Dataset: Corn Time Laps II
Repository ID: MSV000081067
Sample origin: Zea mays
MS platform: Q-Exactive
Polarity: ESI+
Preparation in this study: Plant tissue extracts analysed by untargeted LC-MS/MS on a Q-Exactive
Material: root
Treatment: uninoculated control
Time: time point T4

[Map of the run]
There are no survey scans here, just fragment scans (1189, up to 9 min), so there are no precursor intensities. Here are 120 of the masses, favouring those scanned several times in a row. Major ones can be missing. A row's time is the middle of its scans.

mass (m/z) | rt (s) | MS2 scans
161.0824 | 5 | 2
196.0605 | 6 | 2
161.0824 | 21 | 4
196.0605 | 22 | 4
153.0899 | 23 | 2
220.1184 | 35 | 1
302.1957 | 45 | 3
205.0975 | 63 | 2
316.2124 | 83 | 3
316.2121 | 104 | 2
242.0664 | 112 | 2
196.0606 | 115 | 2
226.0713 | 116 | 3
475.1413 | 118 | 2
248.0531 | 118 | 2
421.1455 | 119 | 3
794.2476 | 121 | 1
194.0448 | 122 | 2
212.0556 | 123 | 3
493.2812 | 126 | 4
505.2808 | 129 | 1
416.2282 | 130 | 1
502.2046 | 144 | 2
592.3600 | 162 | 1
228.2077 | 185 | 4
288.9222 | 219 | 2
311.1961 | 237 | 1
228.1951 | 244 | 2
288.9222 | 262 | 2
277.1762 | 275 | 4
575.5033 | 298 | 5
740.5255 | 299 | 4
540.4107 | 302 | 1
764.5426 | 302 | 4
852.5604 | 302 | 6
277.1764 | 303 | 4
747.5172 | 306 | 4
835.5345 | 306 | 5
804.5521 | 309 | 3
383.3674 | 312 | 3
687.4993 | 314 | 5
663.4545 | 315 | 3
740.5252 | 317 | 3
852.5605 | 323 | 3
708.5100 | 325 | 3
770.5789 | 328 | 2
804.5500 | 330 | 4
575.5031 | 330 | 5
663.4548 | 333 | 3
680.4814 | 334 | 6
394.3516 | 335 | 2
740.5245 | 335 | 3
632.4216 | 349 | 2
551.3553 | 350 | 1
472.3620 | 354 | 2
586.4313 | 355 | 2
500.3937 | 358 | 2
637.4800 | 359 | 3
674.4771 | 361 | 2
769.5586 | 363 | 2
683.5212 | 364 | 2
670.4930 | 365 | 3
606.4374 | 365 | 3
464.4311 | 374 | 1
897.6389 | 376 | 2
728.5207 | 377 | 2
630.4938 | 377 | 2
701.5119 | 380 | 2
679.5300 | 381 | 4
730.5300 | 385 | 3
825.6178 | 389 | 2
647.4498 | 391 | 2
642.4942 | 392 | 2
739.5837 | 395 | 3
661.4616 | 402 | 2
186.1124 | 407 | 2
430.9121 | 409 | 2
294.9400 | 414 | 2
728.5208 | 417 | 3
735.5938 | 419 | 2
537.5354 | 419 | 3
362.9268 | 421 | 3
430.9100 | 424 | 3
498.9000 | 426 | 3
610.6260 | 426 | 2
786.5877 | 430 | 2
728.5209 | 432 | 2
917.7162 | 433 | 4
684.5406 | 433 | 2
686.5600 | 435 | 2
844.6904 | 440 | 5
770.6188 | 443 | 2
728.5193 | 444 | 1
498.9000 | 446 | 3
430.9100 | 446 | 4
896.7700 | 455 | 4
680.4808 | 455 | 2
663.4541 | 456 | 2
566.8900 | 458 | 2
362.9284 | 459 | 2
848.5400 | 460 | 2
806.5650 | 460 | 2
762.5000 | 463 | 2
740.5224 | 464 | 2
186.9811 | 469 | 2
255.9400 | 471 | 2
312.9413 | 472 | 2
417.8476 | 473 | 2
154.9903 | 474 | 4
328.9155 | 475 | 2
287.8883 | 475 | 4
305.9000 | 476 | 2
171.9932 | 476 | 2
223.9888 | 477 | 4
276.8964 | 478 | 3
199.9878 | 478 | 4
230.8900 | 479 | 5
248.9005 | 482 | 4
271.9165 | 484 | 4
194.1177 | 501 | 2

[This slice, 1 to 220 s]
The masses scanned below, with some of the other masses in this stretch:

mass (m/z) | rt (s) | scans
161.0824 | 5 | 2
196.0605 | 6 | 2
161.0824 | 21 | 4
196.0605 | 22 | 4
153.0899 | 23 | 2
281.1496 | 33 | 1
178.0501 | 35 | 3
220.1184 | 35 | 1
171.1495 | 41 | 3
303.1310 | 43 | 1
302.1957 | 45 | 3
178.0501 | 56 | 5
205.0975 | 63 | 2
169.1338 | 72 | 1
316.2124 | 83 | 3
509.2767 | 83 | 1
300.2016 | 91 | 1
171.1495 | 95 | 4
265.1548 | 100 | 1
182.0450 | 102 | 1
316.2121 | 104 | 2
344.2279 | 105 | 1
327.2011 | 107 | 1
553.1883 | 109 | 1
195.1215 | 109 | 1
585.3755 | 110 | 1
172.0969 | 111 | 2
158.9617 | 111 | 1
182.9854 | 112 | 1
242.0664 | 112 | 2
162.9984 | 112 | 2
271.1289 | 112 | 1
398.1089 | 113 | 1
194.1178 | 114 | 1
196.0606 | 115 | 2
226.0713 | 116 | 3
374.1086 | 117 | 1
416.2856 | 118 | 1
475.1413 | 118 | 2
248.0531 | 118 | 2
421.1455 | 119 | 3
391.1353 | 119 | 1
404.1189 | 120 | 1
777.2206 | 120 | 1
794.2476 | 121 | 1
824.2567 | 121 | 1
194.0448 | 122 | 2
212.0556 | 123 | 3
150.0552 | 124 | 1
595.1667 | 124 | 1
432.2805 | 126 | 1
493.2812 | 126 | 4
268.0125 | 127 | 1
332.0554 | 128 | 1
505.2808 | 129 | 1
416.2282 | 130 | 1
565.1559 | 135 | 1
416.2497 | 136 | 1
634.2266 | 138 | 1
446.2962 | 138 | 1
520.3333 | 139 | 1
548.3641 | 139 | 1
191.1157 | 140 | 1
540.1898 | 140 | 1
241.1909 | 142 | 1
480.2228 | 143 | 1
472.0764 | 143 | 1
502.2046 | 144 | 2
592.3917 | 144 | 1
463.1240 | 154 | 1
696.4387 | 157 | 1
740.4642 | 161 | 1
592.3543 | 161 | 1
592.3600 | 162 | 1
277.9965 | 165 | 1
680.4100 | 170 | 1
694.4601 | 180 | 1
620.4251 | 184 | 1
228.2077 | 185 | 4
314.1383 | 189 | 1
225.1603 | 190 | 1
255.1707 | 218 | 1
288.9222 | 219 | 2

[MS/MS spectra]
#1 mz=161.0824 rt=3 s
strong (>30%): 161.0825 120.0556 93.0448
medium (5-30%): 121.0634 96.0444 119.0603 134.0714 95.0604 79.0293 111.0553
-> Ion formula C8H9N4+; adduct and structure open. (p = 0.97).
Peak assignments: 79.0293: C4H3N2+; 93.0448: C5H5N2+; 95.0604: C5H7N2+; 119.0603: C7H7N2+; 120.0556: C6H6N3+; 121.0634: C6H7N3+•; 134.0714: C7H8N3+; 161.0825: C8H9N4+ precursor

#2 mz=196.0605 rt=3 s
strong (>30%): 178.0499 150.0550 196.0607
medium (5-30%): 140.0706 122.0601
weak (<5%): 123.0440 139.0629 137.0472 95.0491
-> C9H10NO4+; most likely C9H9NO4 as [M+H]+. No structure assigned. (p = 0.96).
Peak assignments: 95.0491: C6H7O+; 122.0601: C7H8NO+; 123.0440: C7H7O2+; 140.0706: C7H10NO2+; 150.0550: C8H8NO2+; 178.0499: C9H8NO3+; 196.0607: C9H10NO4+ precursor
Possible structures for C9H9NO4 [M+H]+ (probability): 2-Hydroxy-7-methoxy-2H-1,4-benzoxazin-3(4H)-one, COc1ccc2c(c1)OC(O)C(=O)N2 0.55; other 0.45

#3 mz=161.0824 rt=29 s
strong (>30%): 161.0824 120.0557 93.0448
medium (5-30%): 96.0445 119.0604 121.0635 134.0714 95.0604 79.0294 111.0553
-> Ion formula C8H9N4+; adduct and structure open. (p = 1.00).
Peak assignments: 79.0294: C4H3N2+; 93.0448: C5H5N2+; 95.0604: C5H7N2+; 119.0604: C7H7N2+; 120.0557: C6H6N3+; 121.0635: C6H7N3+•; 134.0714: C7H8N3+; 161.0824: C8H9N4+ precursor

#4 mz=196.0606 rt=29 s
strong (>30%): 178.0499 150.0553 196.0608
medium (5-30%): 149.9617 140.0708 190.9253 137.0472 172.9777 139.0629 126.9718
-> C9H10NO4+; most likely C9H9NO4 as [M+H]+. No structure assigned. (p = 0.92).
Peak assignments: 140.0708: C7H10NO2+; 150.0553: C8H8NO2+; 178.0499: C9H8NO3+; 196.0608: C9H10NO4+ precursor
Possible structures for C9H9NO4 [M+H]+ (probability): 2-Hydroxy-7-methoxy-2H-1,4-benzoxazin-3(4H)-one, COc1ccc2c(c1)OC(O)C(=O)N2 0.53; other 0.47

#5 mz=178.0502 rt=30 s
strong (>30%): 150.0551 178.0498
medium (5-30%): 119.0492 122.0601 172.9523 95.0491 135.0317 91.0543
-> Ion formula C9H8NO3+; adduct and structure open. (p = 1.00).
Peak assignments: 91.0543: C7H7+; 95.0491: C6H7O+; 119.0492: C8H7O+; 122.0601: C7H8NO+; 150.0551: C8H8NO2+; 178.0498: C9H8NO3+ precursor

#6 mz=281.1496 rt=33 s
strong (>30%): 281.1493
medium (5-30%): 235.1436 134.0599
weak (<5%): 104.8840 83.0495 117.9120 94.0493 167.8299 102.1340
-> C14H21N2O4+; most likely C14H20N2O4 as [M+H]+. No structure assigned. (p = 0.86). Class: Carboxylic acids and derivatives.
Peak assignments: 83.0495: C5H7O+; 94.0493: C2H8NO3+; 134.0599: C8H8NO+; 235.1436: C13H19N2O2+; 281.1493: C14H21N2O4+ precursor

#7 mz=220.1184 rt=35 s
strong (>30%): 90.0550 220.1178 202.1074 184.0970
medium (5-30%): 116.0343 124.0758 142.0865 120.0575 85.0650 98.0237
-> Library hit: pantothenic acid; C9H17NO5; [M+H]+; CC(C)(CO)C(O)C(=O)NCCC(=O)O. A positional isomer or stereoisomer could give the same spectrum.
Peak assignments: 85.0650: C5H9O+; 90.0550: C3H8NO2+; 98.0237: C4H4NO2+; 116.0343: C4H6NO3+ (*C(=O)NCCC(=O)O); 124.0758: C7H10NO+; 142.0865: C7H12NO2+; 184.0970: C9H14NO3+; 202.1074: C9H16NO4+; 220.1178: C9H18NO5+ precursor

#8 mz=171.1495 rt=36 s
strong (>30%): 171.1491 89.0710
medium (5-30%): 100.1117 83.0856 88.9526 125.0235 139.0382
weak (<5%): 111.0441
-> C9H19N2O+; most likely C9H18N2O as [M+H]+. No structure assigned. (p = 0.92).
Peak assignments: 83.0856: C6H11+; 89.0710: C3H9N2O+; 100.1117: C6H14N+; 171.1491: C9H19N2O+ precursor
Possible structures for C9H18N2O [M+H]+ (probability): 2-amino-N-cyclohexylpropanamide, CC(N)C(=O)NC1CCCCC1 0.04; 2-(methylamino)-N-(1-methylcyclopentyl)acetamide, CNCC(=O)NC1(C)CCCC1 0.04; 1-Cyclohexyl-3-ethylurea, CCNC(=O)NC1CCCCC1 0.04; other 0.88

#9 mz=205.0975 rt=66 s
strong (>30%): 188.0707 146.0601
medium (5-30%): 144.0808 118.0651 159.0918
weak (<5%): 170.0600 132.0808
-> [M+H]+, C11H12N2O2, C(=O)(O)C(N)Cc1c[nH]c2ccccc12, Tryptophan [level 2] The isomer O=C(O)CNCc1c[nH]c2ccccc12 fits about as well.
Peak assignments: 118.0651: C8H8N+; 132.0808: C9H10N+; 144.0808: C10H10N+; 146.0601: C9H8NO+; 159.0918: C10H11N2+; 170.0600: C11H8NO+; 188.0707: C11H10NO2+

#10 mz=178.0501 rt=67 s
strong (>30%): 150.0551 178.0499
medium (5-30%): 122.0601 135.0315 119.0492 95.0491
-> Ion formula C9H8NO3+; adduct and structure open. (p = 1.00).
Peak assignments: 95.0491: C6H7O+; 119.0492: C8H7O+; 122.0601: C7H8NO+; 150.0551: C8H8NO2+; 178.0499: C9H8NO3+ precursor

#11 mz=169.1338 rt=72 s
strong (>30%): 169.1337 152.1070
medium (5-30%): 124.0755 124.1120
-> Ion formula C9H17N2O+; adduct and structure open. (p = 0.98).
Peak assignments: 124.0755: C7H10NO+; 124.1120: C8H14N+; 152.1070: C9H14NO+; 169.1337: C9H17N2O+ precursor

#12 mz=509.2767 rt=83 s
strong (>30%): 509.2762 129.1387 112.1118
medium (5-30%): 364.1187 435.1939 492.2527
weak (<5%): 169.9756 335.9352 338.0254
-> C28H37N4O5+; most likely C28H36N4O5 as [M+H]+. No structure assigned. (p = 0.96).
Peak assignments: 112.1118: C7H14N+; 129.1387: C7H17N2+; 364.1187: C21H18NO5+; 509.2762: C28H37N4O5+ precursor

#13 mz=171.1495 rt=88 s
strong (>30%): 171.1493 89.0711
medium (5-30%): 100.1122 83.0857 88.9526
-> C9H19N2O+; most likely C9H18N2O as [M+H]+. No structure assigned. (p = 0.93).
Peak assignments: 83.0857: C6H11+; 89.0711: C3H9N2O+; 100.1122: C6H14N+; 171.1493: C9H19N2O+ precursor
Possible structures for C9H18N2O [M+H]+ (probability): 2-amino-N-cyclohexylpropanamide, CC(N)C(=O)NC1CCCCC1 0.04; 2-(methylamino)-N-(1-methylcyclopentyl)acetamide, CNCC(=O)NC1(C)CCCC1 0.04; 1-Cyclohexyl-3-ethylurea, CCNC(=O)NC1CCCCC1 0.04; other 0.88

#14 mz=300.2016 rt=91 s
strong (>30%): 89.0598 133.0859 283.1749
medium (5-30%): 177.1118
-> [M+NH4]+ of C12H26O7: Hexaethylene glycol, OCCOCCOCCOCCOCCOCCO. (p = 0.94). Class: Organooxygen compounds.
Peak assignments: 89.0598: C4H9O2+ (*CCOCCO); 133.0859: C6H13O3+ (*CCOCCOCCO); 283.1749: C12H27O7+
Possible structures for C12H26O7 [M+NH4]+ (probability): Hexaethylene glycol, OCCOCCOCCOCCOCCOCCO 0.94; other 0.06

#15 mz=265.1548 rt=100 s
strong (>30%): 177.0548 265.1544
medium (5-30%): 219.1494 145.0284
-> [M+H]+ of C14H20N2O3: Feruloylputrescine, COc1cc(C=CC(=O)NCCCCN)ccc1O. (p = 0.96). Class: Cinnamic acids and derivatives.
Peak assignments: 145.0284: C9H5O2+; 177.0548: C10H9O3+ feruloyl acylium; 219.1494: C13H19N2O+; 265.1544: C14H21N2O3+ precursor
Possible structures for C14H20N2O3 [M+H]+ (probability): Feruloylputrescine, COc1cc(C=CC(=O)NCCCCN)ccc1O 0.96; other 0.04

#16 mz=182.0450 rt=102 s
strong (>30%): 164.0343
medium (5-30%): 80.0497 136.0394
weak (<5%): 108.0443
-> C8H8NO4+; most likely C8H7NO4 as [M+H]+. No structure assigned. (p = 1.00).
Peak assignments: 80.0497: C5H6N+; 108.0443: C6H6NO+; 136.0394: C7H6NO2+; 164.0343: C8H6NO3+
Possible structures for C8H7NO4 [M+H]+ (probability): 4-aminophthalic acid, Nc1ccc(C(=O)O)c(C(=O)O)c1 0.15; DIBOA, O=C1C(O)Oc2ccccc2N1O 0.14; other 0.71

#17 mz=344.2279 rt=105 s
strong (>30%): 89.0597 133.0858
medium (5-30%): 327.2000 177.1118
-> [M+NH4]+ of C14H30O8: heptaethylene glycol, OCCOCCOCCOCCOCCOCCOCCO. (p = 0.95). Class: Organooxygen compounds.
Peak assignments: 89.0597: C4H9O2+ (*CCOCCO); 133.0858: C6H13O3+ (*CCOCCOCCO); 177.1118: C8H17O4+ (*CCOCCOCCOCCO); 327.2000: C14H31O8+
Possible structures for C14H30O8 [M+NH4]+ (probability): heptaethylene glycol, OCCOCCOCCOCCOCCOCCOCCO 0.95; other 0.05

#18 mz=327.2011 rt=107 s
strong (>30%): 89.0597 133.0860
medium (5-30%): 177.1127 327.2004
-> Appears at about the same time as scan 17, and together they fit one molecule, C14H30O8, as [M+NH4]+ there and [M+H]+ here. [M+H]+ of C14H30O8: heptaethylene glycol, OCCOCCOCCOCCOCCOCCOCCO. (p = 0.97). Class: Organooxygen compounds.
Peak assignments: 89.0597: C4H9O2+ (*CCOCCO); 133.0860: C6H13O3+ (*CCOCCOCCO); 177.1127: C8H17O4+ (*CCOCCOCCOCCO); 327.2004: C14H31O8+ precursor
Possible structures for C14H30O8 [M+H]+ (probability): heptaethylene glycol, OCCOCCOCCOCCOCCOCCOCCO 0.97; other 0.03

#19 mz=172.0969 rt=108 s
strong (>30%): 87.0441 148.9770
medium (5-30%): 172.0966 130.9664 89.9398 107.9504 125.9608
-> Ion formula C8H14NO3+; adduct and structure open. A better scan would help confirm this. (p = 0.97).
Peak assignments: 87.0441: C4H7O2+; 172.0966: C8H14NO3+ precursor

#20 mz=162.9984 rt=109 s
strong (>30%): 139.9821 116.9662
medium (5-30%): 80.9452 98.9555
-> Likely inorganic or metal-containing ion. (p = 0.80)

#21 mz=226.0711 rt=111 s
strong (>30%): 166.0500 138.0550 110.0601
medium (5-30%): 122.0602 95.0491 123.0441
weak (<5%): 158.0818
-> Tentatively HDMBOA, COc1ccc2c(c1)OC(O)C(=O)N2OC (C10H11NO5, [M+H]+). (p = 0.66).
Peak assignments: 95.0491: C6H7O+; 110.0601: C6H8NO+; 122.0602: C7H8NO+; 123.0441: C7H7O2+; 138.0550: C7H8NO2+; 166.0500: C8H8NO3+
Possible structures for C10H11NO5 [M+H]+ (probability): HDMBOA, COc1ccc2c(c1)OC(O)C(=O)N2OC 0.66; COC(=O)C(=O)Nc1cc(OC)ccc1O (in silico) 0.03; other 0.31

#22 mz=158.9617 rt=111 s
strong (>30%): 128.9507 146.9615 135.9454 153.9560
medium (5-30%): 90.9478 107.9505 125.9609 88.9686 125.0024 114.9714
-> Likely salt cluster ion. (p = 0.80)

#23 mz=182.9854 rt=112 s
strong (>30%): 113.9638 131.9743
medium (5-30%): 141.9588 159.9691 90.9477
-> Likely inorganic or metal-containing ion. (p = 0.80)

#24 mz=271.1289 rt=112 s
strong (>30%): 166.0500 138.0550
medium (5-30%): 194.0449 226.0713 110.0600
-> Ion formula probably C12H19N2O5+. (p = 0.52).
Peak assignments: 110.0600: C6H8NO+; 138.0550: C7H8NO2+; 166.0500: C8H8NO3+; 194.0449: C9H8NO4+; 226.0713: C10H12NO5+
Possible structures for C12H15NO5 [M+NH4]+ (probability): CCOC1Oc2cc(OC)ccc2N(OC)C1=O (in silico) 0.11; other 0.89

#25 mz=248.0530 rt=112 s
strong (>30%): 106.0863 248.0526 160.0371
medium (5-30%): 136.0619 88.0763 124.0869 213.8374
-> Comes out with scan 21, and the two masses fit one molecule, C10H11NO5, as [M+H]+ there and [M+Na]+ here. So this ion is probably C10H11NNaO5+.

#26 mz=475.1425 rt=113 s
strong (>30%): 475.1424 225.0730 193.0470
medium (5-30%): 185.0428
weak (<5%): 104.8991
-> C18H28NaO13+; most likely C18H28O13 as [M+Na]+. No structure assigned. A better scan would help confirm this. (p = 0.90).
Peak assignments: 185.0428: C6H10NaO5+; 193.0470: C8H10NaO4+; 225.0730: C9H14NaO5+; 475.1424: C18H28NaO13+ precursor

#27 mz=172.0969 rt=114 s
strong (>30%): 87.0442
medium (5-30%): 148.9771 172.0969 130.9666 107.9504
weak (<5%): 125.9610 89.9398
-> Ion formula C8H14NO3+; adduct and structure open. A better scan would help confirm this. (p = 0.97).
Peak assignments: 87.0442: C4H7O2+; 172.0969: C8H14NO3+ precursor

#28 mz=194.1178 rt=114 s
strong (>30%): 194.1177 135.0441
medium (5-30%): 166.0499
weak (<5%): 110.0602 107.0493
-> Ion formula C11H16NO2+; adduct and structure open. (p = 1.00).
Peak assignments: 107.0493: C7H7O+; 110.0602: C6H8NO+; 135.0441: C8H7O2+; 194.1177: C11H16NO2+ precursor

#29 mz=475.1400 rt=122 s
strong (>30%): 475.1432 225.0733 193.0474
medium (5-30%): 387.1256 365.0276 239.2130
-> Ion formula probably C18H28NaO13+. A better scan would help confirm this. (p = 0.66).
Peak assignments: 193.0474: C8H10NaO4+; 225.0733: C9H14NaO5+; 387.1256: C15H24NaO10+; 475.1432: C18H28NaO13+ precursor

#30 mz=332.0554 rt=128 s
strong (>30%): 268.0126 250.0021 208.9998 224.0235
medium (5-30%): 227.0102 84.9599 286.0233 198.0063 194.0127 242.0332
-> Likely metal adduct ion. (p = 0.58)

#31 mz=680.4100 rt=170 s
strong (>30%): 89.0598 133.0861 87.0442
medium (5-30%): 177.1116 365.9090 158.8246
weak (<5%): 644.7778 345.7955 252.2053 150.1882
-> C29H62NO16+; most likely C29H58O16 as [M+NH4]+. No structure assigned. (p = 0.80). Class: Carboxylic acids and derivatives.
Peak assignments: 87.0442: C4H7O2+; 89.0598: C4H9O2+; 133.0861: C6H13O3+; 177.1116: C8H17O4+
Possible structures for C29H58O16 [M+NH4]+ (probability): O=C(O)CCOCCOCCOCCOCCOCCOCCOCCOCCOCCOCCOCCOCCOCCO 0.21; COC(=O)COCCOCCOCCOCCOCCOCCOCCOCCOCCOCCOCCOCCOCCO 0.11; O=COCCOCCOCCOCCOCCOCCOCCOCCOCCOCCOCCOCCOCCOCCO (in silico) 0.04; other 0.64

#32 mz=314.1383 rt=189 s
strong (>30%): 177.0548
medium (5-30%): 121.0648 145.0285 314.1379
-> Ion formula C18H20NO4+; adduct and structure open. (p = 1.00). Class: Phenols.
Peak assignments: 121.0648: C8H9O+; 145.0285: C9H5O2+; 177.0548: C10H9O3+; 314.1379: C18H20NO4+ precursor

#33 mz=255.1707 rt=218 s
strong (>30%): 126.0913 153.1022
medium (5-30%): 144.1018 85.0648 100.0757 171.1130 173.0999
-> Level 4: C13H22N2O3 | [M+H]+.
Peak assignments: 85.0648: C5H9O+; 100.0757: C5H10NO+; 126.0913: C7H12NO+; 144.1018: C7H14NO2+; 153.1022: C8H13N2O+; 171.1130: C8H15N2O2+

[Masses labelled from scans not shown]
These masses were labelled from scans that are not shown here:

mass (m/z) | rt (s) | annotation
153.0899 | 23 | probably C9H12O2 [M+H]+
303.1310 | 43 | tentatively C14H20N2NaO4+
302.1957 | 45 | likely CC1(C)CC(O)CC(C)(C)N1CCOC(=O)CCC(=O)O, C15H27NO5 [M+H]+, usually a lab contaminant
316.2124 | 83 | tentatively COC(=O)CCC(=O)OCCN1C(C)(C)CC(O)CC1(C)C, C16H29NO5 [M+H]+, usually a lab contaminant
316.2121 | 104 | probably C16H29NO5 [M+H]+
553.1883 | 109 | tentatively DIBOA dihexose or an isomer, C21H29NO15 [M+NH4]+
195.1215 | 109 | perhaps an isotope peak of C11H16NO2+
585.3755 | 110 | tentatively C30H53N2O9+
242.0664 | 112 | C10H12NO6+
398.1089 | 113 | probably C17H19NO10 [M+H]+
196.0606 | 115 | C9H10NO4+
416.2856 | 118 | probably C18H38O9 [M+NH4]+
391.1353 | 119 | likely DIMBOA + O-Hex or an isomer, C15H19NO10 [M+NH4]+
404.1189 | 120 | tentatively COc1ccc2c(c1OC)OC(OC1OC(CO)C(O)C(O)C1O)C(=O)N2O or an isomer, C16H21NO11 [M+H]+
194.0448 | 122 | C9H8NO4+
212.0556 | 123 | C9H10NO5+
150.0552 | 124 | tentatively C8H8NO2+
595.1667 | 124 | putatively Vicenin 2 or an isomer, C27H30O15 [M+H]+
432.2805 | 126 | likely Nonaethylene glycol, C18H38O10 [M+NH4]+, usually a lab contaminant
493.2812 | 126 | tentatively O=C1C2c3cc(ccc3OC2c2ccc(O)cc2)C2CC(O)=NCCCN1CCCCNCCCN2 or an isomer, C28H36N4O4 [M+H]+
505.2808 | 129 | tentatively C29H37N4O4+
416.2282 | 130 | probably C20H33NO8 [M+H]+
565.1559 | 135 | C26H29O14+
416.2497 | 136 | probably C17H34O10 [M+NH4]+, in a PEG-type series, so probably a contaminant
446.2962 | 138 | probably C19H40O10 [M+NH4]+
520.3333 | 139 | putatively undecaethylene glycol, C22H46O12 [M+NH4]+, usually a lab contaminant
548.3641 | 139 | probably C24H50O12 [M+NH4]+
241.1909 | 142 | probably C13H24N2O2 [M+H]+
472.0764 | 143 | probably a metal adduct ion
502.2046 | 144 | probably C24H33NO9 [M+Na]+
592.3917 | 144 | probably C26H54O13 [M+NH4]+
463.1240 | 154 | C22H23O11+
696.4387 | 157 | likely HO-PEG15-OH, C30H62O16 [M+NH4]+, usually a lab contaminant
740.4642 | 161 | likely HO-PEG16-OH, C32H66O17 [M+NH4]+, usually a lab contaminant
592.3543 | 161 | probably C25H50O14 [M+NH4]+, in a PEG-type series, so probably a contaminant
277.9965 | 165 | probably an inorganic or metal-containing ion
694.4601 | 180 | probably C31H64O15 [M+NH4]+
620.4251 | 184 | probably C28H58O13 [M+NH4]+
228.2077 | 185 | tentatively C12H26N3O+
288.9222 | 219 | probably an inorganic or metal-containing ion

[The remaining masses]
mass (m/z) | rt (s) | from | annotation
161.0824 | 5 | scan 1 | C8H9N4+
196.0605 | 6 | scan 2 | probably C9H9NO4 [M+H]+
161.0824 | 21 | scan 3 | C8H9N4+
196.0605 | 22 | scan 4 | probably C9H9NO4 [M+H]+
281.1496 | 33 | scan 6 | probably C14H20N2O4 [M+H]+
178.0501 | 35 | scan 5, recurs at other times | C9H8NO3+ (perhaps background, or a peak's tail)
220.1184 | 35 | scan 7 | putatively pantothenic acid, C9H17NO5 [M+H]+
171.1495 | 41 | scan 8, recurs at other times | probably C9H18N2O [M+H]+ (perhaps background, or a peak's tail)
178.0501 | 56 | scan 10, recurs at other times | C9H8NO3+ (perhaps background, or a peak's tail)
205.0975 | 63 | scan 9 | putatively Tryptophan or an isomer, C11H12N2O2 [M+H]+
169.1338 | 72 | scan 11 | C9H17N2O+
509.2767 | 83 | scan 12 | probably C28H36N4O5 [M+H]+
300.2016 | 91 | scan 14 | Hexaethylene glycol, C12H26O7 [M+NH4]+, usually a lab contaminant
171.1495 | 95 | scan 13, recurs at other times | probably C9H18N2O [M+H]+ (perhaps background, or a peak's tail)
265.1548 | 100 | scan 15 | Feruloylputrescine, C14H20N2O3 [M+H]+
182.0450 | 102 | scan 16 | probably C8H7NO4 [M+H]+
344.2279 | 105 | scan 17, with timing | probably [M+NH4]+ of the molecule that gives 327.2011 (heptaethylene glycol), usually a lab contaminant
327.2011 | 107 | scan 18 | heptaethylene glycol, C14H30O8 [M+H]+, usually a lab contaminant
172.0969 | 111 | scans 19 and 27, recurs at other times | probably C8H14NO3+ (perhaps background, or a peak's tail)
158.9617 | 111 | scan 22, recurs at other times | probably a salt cluster ion (perhaps background, or a peak's tail)
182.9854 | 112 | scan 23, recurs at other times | probably an inorganic or metal-containing ion (perhaps background, or a peak's tail)
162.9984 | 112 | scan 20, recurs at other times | probably an inorganic or metal-containing ion (perhaps background, or a peak's tail)
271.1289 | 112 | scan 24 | tentatively C12H19N2O5+
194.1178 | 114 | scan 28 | C11H16NO2+
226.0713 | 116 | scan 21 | tentatively HDMBOA, C10H11NO5 [M+H]+
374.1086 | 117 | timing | probably [M+H]+ of the molecule that gives 391.1353 (likely DIMBOA + O-Hex or an isomer)
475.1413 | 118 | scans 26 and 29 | probably C18H28O13 [M+Na]+
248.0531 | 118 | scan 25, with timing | probably [M+Na]+ of the molecule that gives 226.0713 (tentatively HDMBOA)
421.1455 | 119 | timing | probably [M+NH4]+ of the molecule that gives 404.1189 (C16H21NO11)
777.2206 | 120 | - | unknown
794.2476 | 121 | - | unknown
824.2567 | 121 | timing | probably [2M+NH4]+ of the molecule that gives 404.1189 (C16H21NO11)
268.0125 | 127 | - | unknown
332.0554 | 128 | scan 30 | probably a metal adduct ion
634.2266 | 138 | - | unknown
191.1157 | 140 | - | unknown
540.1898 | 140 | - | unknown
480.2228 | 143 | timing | probably [M+H]+ of the molecule that gives 502.2046 (C24H33NO9)
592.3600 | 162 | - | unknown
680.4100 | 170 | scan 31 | probably C29H58O16 [M+NH4]+
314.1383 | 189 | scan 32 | C18H20NO4+
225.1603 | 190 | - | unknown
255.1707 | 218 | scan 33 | probably C13H22N2O3 [M+H]+

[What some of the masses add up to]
- At 107 s, 2 masses probably come from one molecule, heptaethylene glycol (C14H30O8), usually a lab contaminant: 327.2011 [M+H]+ and 344.2279 [M+NH4]+.
- At 116 s, 2 masses probably come from one molecule, tentatively HDMBOA (C10H11NO5): 226.0713 [M+H]+ and 248.0531 [M+Na]+.
- At 119 s, 2 masses probably come from one molecule, likely DIMBOA + O-Hex or an isomer (C15H19NO10): 391.1353 [M+NH4]+ and 374.1086 [M+H]+.
- At 120 s, 3 masses probably come from one molecule, tentatively COc1ccc2c(c1OC)OC(OC1OC(CO)C(O)C(O)C1O)C(=O)N2O or an isomer (C16H21NO11): 404.1189 [M+H]+, 421.1455 [M+NH4]+ and 824.2567 [2M+NH4]+.
- At 144 s, 2 masses probably come from one molecule, C24H33NO9: 502.2046 [M+Na]+ and 480.2228 [M+H]+.